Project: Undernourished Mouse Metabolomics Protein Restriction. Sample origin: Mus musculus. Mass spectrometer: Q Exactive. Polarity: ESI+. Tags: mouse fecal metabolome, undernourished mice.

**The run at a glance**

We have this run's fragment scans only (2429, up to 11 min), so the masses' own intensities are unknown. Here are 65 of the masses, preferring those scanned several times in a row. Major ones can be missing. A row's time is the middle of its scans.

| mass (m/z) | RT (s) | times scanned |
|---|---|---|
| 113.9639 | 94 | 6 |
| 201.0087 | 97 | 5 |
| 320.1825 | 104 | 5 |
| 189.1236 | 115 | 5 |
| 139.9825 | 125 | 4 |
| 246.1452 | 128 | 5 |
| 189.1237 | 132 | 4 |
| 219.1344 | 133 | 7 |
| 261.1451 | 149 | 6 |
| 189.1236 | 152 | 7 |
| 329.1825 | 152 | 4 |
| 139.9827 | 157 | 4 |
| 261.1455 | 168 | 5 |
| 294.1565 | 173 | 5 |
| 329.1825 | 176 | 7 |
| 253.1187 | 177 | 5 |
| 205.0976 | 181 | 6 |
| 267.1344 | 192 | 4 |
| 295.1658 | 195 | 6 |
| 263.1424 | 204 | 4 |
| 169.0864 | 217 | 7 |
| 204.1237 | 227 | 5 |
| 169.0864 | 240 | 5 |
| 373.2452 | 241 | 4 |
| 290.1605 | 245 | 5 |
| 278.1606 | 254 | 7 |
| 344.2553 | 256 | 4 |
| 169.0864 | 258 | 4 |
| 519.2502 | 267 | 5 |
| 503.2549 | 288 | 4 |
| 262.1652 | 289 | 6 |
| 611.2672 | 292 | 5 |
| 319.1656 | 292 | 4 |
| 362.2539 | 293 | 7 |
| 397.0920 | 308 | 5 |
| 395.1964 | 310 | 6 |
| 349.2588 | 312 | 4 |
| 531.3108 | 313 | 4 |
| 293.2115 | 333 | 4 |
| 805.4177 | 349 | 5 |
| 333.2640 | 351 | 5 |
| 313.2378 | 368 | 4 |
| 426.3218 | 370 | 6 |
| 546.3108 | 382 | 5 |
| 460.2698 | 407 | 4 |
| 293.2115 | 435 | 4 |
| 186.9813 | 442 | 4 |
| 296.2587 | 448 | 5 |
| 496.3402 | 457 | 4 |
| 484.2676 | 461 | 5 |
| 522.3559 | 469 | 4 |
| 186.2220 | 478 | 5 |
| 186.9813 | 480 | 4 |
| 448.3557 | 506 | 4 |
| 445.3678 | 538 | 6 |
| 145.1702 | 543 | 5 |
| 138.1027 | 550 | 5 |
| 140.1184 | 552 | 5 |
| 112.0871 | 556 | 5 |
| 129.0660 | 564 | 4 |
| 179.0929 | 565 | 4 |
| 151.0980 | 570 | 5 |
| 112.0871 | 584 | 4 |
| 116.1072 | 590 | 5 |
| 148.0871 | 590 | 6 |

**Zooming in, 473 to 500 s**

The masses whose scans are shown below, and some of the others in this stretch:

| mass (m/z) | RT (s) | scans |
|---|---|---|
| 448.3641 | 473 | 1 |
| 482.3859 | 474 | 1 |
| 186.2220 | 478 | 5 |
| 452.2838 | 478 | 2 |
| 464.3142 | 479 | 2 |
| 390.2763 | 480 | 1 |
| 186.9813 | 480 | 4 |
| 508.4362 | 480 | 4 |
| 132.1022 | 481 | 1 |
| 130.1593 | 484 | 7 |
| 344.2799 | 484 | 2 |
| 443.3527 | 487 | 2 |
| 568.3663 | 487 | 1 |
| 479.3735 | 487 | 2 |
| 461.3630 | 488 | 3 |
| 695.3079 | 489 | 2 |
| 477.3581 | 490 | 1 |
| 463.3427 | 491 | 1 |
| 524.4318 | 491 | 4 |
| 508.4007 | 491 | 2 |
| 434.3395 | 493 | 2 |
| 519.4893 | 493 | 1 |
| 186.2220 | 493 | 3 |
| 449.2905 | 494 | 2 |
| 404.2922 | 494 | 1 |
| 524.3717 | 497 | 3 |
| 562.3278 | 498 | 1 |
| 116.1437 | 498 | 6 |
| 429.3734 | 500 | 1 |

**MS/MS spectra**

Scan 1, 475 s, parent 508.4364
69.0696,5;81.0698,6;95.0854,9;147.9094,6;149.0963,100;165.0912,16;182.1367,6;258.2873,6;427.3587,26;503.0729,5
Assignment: Composition C31H58NO4+; not identified further. Likely class: Prenol lipids.

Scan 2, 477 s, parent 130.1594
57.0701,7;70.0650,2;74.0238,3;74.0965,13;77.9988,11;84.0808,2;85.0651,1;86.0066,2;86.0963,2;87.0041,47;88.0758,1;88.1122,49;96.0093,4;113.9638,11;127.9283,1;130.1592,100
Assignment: Assigned ions: 88.1122 C5H14N+, 86.0963 C5H12N+, 74.0965 C4H12N+, 57.0701 C4H9+. Composition C8H20N+; not identified further. Likely class: Organonitrogen compounds. Possibly formed in the source.

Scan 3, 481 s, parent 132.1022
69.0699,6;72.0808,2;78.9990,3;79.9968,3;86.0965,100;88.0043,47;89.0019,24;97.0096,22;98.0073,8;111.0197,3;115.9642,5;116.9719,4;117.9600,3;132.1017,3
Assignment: Fragments: 86.0965 C5H12N+, 69.0699 C5H9+. Ion C6H14NO2+, likely [M+H]+ of C6H13NO2; structure open. Likely class: Carboxylic acids and derivatives.
Ranked candidates for C6H13NO2 [M+H]+: Leucine, CC(C)CC(N)C(=O)O, p=13%; Isoleucine, CCC(C)C(N)C(=O)O, p=6%; Norleucine, CCCCC(N)C(=O)O, p=4%; not listed, p=77%

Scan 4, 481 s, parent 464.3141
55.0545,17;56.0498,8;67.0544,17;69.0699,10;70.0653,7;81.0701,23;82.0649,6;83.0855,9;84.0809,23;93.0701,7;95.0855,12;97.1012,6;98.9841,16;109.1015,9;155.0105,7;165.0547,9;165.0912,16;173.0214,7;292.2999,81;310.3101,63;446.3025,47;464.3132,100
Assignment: Ion C23H47NO6P+, likely [M+H]+ of C23H46NO6P; structure open.
Ranked candidates for C23H46NO6P [M+H]+: CCCCCC=CCC=CCCCCCCCCNCCOP(=O)(O)OCC(O)CO (in silico), p=13%; not listed, p=87%

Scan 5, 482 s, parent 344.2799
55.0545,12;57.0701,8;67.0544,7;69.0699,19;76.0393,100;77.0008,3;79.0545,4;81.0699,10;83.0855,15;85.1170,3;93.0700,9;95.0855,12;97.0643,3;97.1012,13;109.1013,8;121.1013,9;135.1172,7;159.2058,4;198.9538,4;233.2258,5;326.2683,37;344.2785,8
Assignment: Composition C19H38NO4+; not identified further. Likely class: Carboxylic acids and derivatives.

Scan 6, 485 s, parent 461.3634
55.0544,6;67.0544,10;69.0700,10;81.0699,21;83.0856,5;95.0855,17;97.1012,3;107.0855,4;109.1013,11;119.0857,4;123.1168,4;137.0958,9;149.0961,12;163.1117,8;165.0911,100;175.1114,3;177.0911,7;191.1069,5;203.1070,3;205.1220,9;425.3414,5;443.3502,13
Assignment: Composition C29H49O4+; not identified further.

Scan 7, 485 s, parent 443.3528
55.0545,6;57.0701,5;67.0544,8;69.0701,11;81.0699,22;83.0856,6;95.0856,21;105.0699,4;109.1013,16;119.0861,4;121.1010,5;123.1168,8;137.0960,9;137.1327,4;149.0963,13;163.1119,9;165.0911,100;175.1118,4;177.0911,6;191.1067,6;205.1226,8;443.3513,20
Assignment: Composition C29H47O3+; not identified further. Likely class: Prenol lipids.

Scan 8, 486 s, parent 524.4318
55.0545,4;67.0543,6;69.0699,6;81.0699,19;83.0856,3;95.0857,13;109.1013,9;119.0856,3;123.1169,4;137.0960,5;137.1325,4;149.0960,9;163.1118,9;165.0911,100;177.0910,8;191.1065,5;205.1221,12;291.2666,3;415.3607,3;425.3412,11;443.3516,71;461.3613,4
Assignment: Composition C31H58NO5+; not identified further.

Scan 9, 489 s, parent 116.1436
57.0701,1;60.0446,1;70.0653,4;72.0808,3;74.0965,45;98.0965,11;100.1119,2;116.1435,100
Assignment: Ion C7H18N+, likely [M+H]+ of C7H17N; structure open. Likely class: Organonitrogen compounds.
Ranked candidates for C7H17N [M+H]+: N,N-diethylpropan-2-amine, CCN(CC)C(C)C, p=10%; CCCN(CC)CC, p=6%; not listed, p=84%

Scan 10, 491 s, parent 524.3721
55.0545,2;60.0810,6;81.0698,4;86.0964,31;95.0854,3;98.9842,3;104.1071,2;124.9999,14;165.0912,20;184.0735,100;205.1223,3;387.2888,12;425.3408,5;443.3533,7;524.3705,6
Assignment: Assigned ions: 184.0735 C5H15NO4P+, 165.0912 C10H13O2+, 124.9999 C2H6O4P+, 86.0964 C5H12N+. lysophosphatidylcholine; LPC 18:0; C26H54NO7P; [M+H]+.

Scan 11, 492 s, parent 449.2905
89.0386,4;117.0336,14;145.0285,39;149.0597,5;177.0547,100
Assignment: Assigned product ions: 177.0547 C10H9O3+, 145.0285 C9H5O2+. Ion C26H41O6+, likely [M+H]+ of C26H40O6; structure open.
Ranked candidates for C26H40O6 [M+H]+: 16-feruloyloxypalmitic acid, COc1cc(C=CC(=O)OCCCCCCCCCCCCCCCC(=O)O)ccc1O, p=48%; COC(=O)CCCCCCCCCCCCCCOC(=O)C=Cc1ccc(O)c(OC)c1 (in silico), p=3%; not listed, p=49%

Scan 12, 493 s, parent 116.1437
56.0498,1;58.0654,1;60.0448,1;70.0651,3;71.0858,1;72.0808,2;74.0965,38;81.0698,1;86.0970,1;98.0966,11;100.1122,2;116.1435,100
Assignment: Peaks explained: 100.1122 C6H14N+, 74.0965 C4H12N+, 72.0808 C4H10N+. Ion C7H18N+, likely [M+H]+ of C7H17N; structure open. Likely class: Organonitrogen compounds.
Ranked candidates for C7H17N [M+H]+: N,N-diethylpropan-2-amine, CCN(CC)C(C)C, p=10%; CCCN(CC)CC, p=6%; not listed, p=84%

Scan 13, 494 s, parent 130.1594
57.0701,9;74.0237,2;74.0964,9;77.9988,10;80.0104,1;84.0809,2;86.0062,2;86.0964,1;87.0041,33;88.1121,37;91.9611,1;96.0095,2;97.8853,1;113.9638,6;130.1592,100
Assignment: Composition C8H20N+; not identified further. Likely class: Organonitrogen compounds. Possibly formed in the source.

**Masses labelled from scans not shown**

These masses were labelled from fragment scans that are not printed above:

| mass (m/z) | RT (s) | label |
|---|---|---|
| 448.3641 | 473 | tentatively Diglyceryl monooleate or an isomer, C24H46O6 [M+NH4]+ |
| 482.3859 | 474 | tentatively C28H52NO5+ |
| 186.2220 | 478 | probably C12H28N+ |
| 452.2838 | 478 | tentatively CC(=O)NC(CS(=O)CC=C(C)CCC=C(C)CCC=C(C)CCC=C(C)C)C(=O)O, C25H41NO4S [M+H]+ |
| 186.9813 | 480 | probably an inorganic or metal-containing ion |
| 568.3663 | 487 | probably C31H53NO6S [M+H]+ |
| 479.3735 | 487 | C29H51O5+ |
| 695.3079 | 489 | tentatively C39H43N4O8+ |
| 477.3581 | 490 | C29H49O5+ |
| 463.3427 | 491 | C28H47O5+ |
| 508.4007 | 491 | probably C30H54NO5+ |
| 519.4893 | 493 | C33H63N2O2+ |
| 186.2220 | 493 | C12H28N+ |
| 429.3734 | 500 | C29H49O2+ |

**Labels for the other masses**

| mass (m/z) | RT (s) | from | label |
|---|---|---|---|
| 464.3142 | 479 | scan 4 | probably C23H46NO6P [M+H]+ |
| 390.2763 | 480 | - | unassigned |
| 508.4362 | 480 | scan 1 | C31H58NO4+ |
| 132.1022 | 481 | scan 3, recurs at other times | probably C6H13NO2 [M+H]+ (perhaps background, or a peak's tail) |
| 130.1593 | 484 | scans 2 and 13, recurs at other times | C8H20N+ (perhaps background, or a peak's tail) |
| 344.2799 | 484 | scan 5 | C19H38NO4+ |
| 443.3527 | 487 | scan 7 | C29H47O3+ |
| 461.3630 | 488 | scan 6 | C29H49O4+ |
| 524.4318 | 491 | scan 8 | C31H58NO5+ |
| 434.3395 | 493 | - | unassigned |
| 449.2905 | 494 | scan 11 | probably C26H40O6 [M+H]+ |
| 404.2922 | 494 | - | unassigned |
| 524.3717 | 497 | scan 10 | LPC 18:0, C26H54NO7P [M+H]+ |
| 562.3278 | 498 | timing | probably [M+K]+ of the molecule that gives 524.3717 (LPC 18:0) |
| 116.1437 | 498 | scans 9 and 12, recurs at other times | probably C7H17N [M+H]+ (perhaps background, or a peak's tail) |

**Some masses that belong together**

- At 497 s, 2 masses probably come from one molecule, LPC 18:0 (C26H54NO7P): 524.3717 [M+H]+ and 562.3278 [M+K]+.